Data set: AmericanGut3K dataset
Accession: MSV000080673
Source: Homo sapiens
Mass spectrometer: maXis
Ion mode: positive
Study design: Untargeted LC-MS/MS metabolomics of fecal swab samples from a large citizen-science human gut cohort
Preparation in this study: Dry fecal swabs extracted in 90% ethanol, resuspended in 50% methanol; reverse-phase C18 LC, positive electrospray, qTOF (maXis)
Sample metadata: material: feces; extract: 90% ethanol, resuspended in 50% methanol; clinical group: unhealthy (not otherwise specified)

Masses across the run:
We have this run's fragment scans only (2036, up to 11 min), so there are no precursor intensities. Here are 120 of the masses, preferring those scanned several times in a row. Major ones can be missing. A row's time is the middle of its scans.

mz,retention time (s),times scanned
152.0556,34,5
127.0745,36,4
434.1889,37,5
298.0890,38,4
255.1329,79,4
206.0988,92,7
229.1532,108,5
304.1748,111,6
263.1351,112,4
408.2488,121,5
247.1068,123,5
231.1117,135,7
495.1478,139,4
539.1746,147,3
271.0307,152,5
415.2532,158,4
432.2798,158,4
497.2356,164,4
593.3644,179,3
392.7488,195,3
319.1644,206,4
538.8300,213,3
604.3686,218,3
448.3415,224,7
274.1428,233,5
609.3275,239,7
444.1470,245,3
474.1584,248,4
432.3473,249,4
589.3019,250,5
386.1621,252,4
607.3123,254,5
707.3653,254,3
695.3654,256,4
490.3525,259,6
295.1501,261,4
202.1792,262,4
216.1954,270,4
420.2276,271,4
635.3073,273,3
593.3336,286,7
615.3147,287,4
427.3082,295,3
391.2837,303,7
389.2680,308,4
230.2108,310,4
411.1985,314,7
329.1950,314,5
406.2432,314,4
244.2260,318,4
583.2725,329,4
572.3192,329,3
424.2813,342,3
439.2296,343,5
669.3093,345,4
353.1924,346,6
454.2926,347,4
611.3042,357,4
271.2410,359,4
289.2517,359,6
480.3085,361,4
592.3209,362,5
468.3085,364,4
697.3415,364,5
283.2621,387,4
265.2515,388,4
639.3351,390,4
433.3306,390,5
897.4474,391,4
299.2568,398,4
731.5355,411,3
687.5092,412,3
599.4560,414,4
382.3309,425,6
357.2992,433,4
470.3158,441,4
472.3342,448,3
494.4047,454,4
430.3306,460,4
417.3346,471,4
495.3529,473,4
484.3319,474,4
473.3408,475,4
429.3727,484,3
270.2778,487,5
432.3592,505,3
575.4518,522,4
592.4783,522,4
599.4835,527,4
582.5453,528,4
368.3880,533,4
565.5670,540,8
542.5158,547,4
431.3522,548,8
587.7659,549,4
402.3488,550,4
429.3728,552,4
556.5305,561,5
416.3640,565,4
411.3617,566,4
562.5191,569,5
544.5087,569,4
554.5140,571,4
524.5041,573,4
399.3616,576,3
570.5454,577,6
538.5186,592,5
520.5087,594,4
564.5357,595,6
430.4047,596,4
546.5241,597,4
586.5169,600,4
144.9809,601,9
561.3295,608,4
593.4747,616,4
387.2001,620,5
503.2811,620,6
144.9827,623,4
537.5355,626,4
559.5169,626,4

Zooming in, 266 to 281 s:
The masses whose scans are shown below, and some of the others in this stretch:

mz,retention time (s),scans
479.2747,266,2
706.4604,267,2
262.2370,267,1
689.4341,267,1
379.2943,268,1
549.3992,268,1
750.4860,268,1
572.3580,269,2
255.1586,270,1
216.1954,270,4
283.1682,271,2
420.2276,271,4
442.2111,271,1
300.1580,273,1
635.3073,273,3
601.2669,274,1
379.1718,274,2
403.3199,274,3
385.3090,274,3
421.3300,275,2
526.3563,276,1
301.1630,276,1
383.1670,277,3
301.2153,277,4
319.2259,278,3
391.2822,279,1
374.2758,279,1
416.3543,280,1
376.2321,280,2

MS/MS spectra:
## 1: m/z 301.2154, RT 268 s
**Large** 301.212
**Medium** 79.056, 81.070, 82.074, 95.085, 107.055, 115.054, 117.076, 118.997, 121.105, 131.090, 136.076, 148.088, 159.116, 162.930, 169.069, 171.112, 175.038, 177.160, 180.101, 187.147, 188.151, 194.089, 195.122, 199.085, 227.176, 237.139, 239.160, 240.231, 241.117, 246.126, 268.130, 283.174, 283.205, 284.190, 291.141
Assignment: The ion is C20H29O2+.

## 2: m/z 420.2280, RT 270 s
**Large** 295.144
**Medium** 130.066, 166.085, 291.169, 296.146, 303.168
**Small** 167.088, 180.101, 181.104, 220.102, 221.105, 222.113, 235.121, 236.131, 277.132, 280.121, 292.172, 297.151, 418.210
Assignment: Ion formula probably C25H30N3O3+.
Fragment ions:
- 303.168 = C17H23N2O3+
- 295.144 = C18H19N2O2+
- 291.169 = C16H23N2O3+
- 235.121 = C16H15N2+
- 166.085 = C9H12NO2+

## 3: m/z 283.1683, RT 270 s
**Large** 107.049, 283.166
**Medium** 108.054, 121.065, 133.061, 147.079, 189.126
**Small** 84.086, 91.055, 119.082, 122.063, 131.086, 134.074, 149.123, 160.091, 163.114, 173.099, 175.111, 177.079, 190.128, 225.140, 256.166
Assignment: Likely formula C19H22O2 ([M+H]+, ion C19H23O2+). A better scan would help confirm this.
Fragment ions:
- 283.166 = precursor
- 189.126 = C13H17O+ (loss of C6H6O)
- 175.111 = C12H15O+
- 147.079 = C10H11O+
- 121.065 = C8H9O+
- 107.049 = C7H7O+

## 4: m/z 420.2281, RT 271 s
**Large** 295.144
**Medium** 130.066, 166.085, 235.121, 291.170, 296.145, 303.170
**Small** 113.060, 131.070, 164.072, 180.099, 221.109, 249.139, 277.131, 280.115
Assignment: Ion formula probably C25H30N3O3+.
Fragment ions:
- 303.170 = C17H23N2O3+
- 295.144 = C18H19N2O2+
- 291.170 = C16H23N2O3+
- 235.121 = C16H15N2+
- 166.085 = C9H12NO2+

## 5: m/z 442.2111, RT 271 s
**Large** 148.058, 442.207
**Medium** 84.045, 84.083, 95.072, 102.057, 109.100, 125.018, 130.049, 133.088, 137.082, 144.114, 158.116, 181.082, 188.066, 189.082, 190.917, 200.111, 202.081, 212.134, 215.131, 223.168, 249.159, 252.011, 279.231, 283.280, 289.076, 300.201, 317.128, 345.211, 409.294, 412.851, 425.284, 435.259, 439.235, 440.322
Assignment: By mass alone: 130.049 C5H8NO3+, 109.100 C8H13+, 84.045 C4H6NO+. Often a marker: 84.045 (glutamate or glutamine fragment); isomers are possible.

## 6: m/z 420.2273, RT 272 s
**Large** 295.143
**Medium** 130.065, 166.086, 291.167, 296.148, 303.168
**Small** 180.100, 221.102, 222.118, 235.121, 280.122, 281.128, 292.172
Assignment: Ion formula probably C25H30N3O3+.
Fragment ions:
- 303.168 = C17H23N2O3+
- 295.143 = C18H19N2O2+
- 291.167 = C16H23N2O3+
- 166.086 = C9H12NO2+
- 130.065 = C9H8N+

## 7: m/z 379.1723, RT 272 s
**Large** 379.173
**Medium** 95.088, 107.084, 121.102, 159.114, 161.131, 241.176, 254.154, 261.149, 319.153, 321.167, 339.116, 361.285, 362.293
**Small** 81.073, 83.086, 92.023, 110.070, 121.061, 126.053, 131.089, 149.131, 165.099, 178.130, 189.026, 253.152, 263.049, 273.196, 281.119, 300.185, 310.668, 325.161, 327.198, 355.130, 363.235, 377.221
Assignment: The ion is C18H28NaO7+. A better scan would help confirm this.

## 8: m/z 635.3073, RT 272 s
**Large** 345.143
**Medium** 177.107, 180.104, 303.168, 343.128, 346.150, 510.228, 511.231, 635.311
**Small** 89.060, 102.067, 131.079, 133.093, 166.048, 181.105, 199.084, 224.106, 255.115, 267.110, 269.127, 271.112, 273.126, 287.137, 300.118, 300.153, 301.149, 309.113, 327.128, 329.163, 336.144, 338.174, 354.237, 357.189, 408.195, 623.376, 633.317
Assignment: Likely formula C34H42N4O8 ([M+H]+, ion C34H43N4O8+).
Fragment ions:
- 635.311 = precursor
- 511.231 = C29H35O8+
- 510.228 = C32H32NO5+
- 346.150 = C18H22N2O5+•
- 345.143 = C18H21N2O5+
- 343.128 = C18H19N2O5+
- 303.168 = C17H23N2O3+
- 301.149 = C12H21N4O5+

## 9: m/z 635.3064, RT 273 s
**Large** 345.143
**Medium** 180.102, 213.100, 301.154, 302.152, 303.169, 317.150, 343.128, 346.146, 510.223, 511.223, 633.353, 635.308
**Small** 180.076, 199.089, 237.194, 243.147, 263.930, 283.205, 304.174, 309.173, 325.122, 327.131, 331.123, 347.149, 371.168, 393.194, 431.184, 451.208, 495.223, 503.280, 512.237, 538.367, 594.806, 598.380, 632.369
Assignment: Likely formula C34H42N4O8 ([M+H]+, ion C34H43N4O8+).
Fragment ions:
- 635.308 = precursor
- 511.223 = C31H31N2O5+
- 345.143 = C18H21N2O5+
- 343.128 = C18H19N2O5+
- 325.122 = C23H17O2+
- 303.169 = C17H23N2O3+
- 301.154 = C17H21N2O3+
- 213.100 = C13H13N2O+
- 180.102 = C10H14NO2+

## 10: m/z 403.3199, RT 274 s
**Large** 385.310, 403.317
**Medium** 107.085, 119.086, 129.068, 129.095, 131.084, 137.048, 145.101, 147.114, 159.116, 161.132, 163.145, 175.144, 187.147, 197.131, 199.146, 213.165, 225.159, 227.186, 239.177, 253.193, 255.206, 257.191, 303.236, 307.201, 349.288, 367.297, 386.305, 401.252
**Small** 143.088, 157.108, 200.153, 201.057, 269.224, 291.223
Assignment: The ion is C26H43O3+. Likely class: Steroids and steroid derivatives.
Fragment ions:
- 403.317 = precursor
- 385.310 = C26H41O2+ (loss of H2O)
- 367.297 = C26H39O+ (loss of 2 H2O)
- 349.288 = C26H37+ (loss of 3 H2O)
- 269.224 = C20H29+
- 199.146 = C15H19+
- 197.131 = C15H17+
- 187.147 = C14H19+
- 161.132 = C12H17+
- 159.116 = C12H15+
- 145.101 = C11H13+
- 131.084 = C10H11+
- 119.086 = C9H11+
- 107.085 = C8H11+

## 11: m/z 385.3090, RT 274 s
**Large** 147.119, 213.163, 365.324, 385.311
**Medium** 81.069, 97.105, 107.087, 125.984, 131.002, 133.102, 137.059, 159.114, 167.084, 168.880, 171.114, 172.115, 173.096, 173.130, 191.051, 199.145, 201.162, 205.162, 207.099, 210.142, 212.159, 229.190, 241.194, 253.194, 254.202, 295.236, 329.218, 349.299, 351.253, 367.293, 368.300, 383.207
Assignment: Ion formula probably C26H41O2+.

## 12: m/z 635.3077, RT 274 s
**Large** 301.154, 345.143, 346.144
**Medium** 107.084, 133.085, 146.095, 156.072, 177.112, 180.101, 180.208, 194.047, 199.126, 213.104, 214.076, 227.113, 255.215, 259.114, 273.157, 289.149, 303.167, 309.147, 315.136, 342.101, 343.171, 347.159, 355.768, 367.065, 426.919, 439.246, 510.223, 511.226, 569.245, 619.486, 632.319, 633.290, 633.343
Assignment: Likely formula C34H42N4O8 ([M+H]+, ion C34H43N4O8+). Likely class: Tetrapyrroles and derivatives. A better scan would help confirm this.
Fragment ions:
- 511.226 = C27H33N3O7+•
- 367.065 = C17H11N4O6+
- 347.159 = C18H23N2O5+
- 345.143 = C18H21N2O5+
- 315.136 = C22H19O2+
- 309.147 = C20H21O3+
- 303.167 = C17H23N2O3+
- 301.154 = C17H21N2O3+
- 289.149 = C11H21N4O5+
- 273.157 = C16H21N2O2+
- 259.114 = C7H19N2O8+
- 255.215 = C13H27N4O+
- 227.113 = C9H15N4O3+
- 180.101 = C10H14NO2+
- 146.095 = C10H12N+
- 107.084 = C8H11+

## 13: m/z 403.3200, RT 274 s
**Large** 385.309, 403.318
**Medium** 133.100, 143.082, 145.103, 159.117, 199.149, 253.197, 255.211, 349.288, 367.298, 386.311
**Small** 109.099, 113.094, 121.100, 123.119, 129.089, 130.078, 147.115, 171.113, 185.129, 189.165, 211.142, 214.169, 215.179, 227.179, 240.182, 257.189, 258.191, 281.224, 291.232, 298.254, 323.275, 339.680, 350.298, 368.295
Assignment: Tentatively CC(CCC(O)CCO)C1CCC2C3C(O)CC4CC(O)CCC4(C)C3CC(O)C12C or a related isomer (C26H46O5, [M+H-2H2O]+). Likely class: Steroids and steroid derivatives.
Fragment ions:
- 403.318 = precursor
- 385.309 = C26H41O2+ (loss of H2O)
- 367.298 = C26H39O+ (loss of 2 H2O)
- 349.288 = C26H37+ (loss of 3 H2O)
- 255.211 = C19H27+
- 215.179 = C16H23+
- 159.117 = C12H15+
- 133.100 = C10H13+
- 121.100 = C9H13+

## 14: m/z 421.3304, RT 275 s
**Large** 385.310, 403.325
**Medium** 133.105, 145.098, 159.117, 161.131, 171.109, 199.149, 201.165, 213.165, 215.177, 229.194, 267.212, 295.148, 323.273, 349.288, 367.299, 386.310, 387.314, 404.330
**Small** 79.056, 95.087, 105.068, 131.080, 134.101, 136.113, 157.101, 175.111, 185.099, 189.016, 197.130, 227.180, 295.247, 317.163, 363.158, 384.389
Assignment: Appears at about the same time as scan 13, and together they fit one molecule, C26H46O5, as [M+H-2H2O]+ there and [M+H-H2O]+ here. That would make the ion C26H45O4+.
Fragment ions:
- 385.310 = C26H41O2+ (loss of 2 H2O)
- 367.299 = C26H39O+ (loss of 3 H2O)
- 349.288 = C26H37+
- 323.273 = C24H35+
- 229.194 = C17H25+
- 161.131 = C12H17+
- 157.101 = C12H13+
Structure candidates for C26H44O4 [M+H]+, most likely first:
- 11% COC(=O)CCC(C)C1CCC2C3C(CCC12C)C1(C)CCC(O)CC1CC3(C)O
- 8% Obeticholic acid, CCC1C(O)C2C3CCC(C(C)CCC(=O)O)C3(C)CCC2C2(C)CCC(O)CC12
- 7% CCOC(=O)CCC(C)C1CCC2C3C(O)CC4CC(O)CCC4(C)C3CCC12C
- 74% something else

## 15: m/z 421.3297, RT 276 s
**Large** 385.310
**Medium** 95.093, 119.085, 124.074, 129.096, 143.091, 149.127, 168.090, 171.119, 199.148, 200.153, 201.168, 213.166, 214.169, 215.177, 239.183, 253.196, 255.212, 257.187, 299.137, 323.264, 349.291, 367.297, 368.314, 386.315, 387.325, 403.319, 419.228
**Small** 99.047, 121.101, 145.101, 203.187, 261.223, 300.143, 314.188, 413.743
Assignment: Elutes with scan 13, and the two masses fit one molecule, C26H46O5, as [M+H-2H2O]+ there and [M+H-H2O]+ here. So this ion is probably C26H45O4+.
Fragment ions:
- 403.319 = C26H43O3+ (loss of H2O)
- 385.310 = C26H41O2+ (loss of 2 H2O)
- 367.297 = C26H39O+ (loss of 3 H2O)
- 215.177 = C16H23+
- 199.148 = C15H19+
- 145.101 = C11H13+
- 121.101 = C9H13+
- 119.085 = C9H11+
Structure candidates for C26H44O4 [M+H]+, most likely first:
- 14% COC(=O)CCC(C)C1CCC2C3C(CCC12C)C1(C)CCC(O)CC1CC3(C)O
- 9% Obeticholic acid, CCC1C(O)C2C3CCC(C(C)CCC(=O)O)C3(C)CCC2C2(C)CCC(O)CC12
- 4% CCC1(O)CC2CC(O)CCC2(C)C2CCC3(C)C(C(C)CCC(=O)O)CCC3C21
- 73% something else

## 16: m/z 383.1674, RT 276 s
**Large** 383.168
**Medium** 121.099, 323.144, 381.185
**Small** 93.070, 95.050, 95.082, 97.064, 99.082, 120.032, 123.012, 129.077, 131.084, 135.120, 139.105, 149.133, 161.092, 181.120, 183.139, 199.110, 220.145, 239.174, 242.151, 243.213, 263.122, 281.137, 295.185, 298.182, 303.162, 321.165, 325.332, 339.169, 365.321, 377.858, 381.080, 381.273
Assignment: Ion formula probably C17H28NaO8+. A better scan would help confirm this.
Fragment ions:
- 383.168 = precursor
- 323.144 = C15H24NaO6+ (loss of C2H4O2)
- 321.165 = C16H26NaO5+ (loss of CH2O3)
- 295.185 = C15H28NaO4+ (loss of C2O4)
- 281.137 = C15H21O5+
- 199.110 = C14H15O+
- 181.120 = C9H18NaO2+
- 131.084 = C10H11+
- 97.064 = C6H9O+
- 95.050 = C6H7O+
- 93.070 = C7H9+

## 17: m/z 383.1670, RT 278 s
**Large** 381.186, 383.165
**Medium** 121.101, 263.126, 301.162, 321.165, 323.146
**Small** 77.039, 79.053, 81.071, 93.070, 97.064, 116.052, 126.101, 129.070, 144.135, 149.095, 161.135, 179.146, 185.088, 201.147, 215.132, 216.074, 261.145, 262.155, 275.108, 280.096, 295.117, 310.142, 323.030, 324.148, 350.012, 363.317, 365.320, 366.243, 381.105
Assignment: Likely formula C17H28O8 ([M+Na]+, ion C17H28NaO8+). Likely class: Carboxylic acids and derivatives.
Fragment ions:
- 383.165 = precursor
- 323.146 = C15H24NaO6+ (loss of C2H4O2)
- 321.165 = C16H26NaO5+ (loss of CH2O3)
- 295.117 = C15H19O6+
- 275.108 = C10H20NaO7+
- 261.145 = C14H22NaO3+
- 201.147 = C11H21O3+
- 149.095 = C10H13O+
- 129.070 = C10H9+
- 121.101 = C9H13+
- 97.064 = C6H9O+
- 93.070 = C7H9+
- 81.071 = C6H9+
- 79.053 = C6H7+
Structure candidates for C17H28O8 [M+Na]+, most likely first:
- 24% 4,6,8-triacetyloxynonan-2-yl acetate, CC(=O)OC(C)CC(CC(CC(C)OC(C)=O)OC(C)=O)OC(C)=O
- 23% [5-acetyloxy-3,3-bis(2-acetyloxyethyl)pentyl] acetate, CC(=O)OCCC(CCOC(C)=O)(CCOC(C)=O)CCOC(C)=O
- 8% [(2R,3R,4R,5S)-3,4,5-triacetyloxynonan-2-yl] acetate, CCCCC(OC(C)=O)C(OC(C)=O)C(OC(C)=O)C(C)OC(C)=O
- 45% something else

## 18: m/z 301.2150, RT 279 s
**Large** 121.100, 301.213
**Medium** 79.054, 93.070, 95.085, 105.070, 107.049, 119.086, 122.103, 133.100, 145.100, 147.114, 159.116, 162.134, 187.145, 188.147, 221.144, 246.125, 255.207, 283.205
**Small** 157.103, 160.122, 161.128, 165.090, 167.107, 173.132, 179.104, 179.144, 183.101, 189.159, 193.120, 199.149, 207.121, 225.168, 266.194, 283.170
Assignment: The ion is C20H29O2+.
Fragment ions:
- 301.213 = precursor
- 283.205 = C20H27O+ (loss of H2O)
- 193.120 = C12H17O2+
- 173.132 = C13H17+
- 167.107 = C10H15O2+
- 165.090 = C10H13O2+
- 159.116 = C12H15+
- 145.100 = C11H13+
- 133.100 = C10H13+
- 121.100 = C9H13+
- 107.049 = C7H7O+
- 105.070 = C8H9+
- 95.085 = C7H11+
- 93.070 = C7H9+
- 79.054 = C6H7+

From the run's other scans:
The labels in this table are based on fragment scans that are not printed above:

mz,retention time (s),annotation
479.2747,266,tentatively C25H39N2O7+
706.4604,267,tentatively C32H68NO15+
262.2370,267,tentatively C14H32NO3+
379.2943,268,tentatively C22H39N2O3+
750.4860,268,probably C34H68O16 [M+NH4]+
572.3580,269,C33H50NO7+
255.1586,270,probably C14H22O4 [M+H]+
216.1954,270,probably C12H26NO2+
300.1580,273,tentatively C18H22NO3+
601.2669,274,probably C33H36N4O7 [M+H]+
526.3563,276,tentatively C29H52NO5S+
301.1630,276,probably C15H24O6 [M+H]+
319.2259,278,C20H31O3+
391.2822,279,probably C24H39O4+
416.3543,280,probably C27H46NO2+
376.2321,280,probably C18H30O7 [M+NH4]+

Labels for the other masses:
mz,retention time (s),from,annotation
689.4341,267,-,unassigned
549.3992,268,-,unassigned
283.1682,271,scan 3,probably C19H22O2 [M+H]+
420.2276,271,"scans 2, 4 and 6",tentatively C25H30N3O3+
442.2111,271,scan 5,unassigned
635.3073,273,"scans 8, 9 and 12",probably C34H42N4O8 [M+H]+
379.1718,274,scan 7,probably C18H28NaO7+
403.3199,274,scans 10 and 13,"tentatively CC(CCC(O)CCO)C1CCC2C3C(O)CC4CC(O)CCC4(C)C3CC(O)C12C or an isomer, C26H46O5 [M+H-2H2O]+"
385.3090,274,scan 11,tentatively C26H41O2+
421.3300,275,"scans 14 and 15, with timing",probably [M+H-H2O]+ of the molecule that gives 403.3199 (C26H46O5)
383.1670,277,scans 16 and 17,probably C17H28O8 [M+Na]+
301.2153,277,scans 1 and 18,probably C20H29O2+
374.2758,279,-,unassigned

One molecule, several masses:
- At 274 s, 2 masses probably come from one molecule, tentatively CC(CCC(O)CCO)C1CCC2C3C(O)CC4CC(O)CCC4(C)C3CC(O)C12C or an isomer (C26H46O5): 403.3199 [M+H-2H2O]+ and 421.3300 [M+H-H2O]+.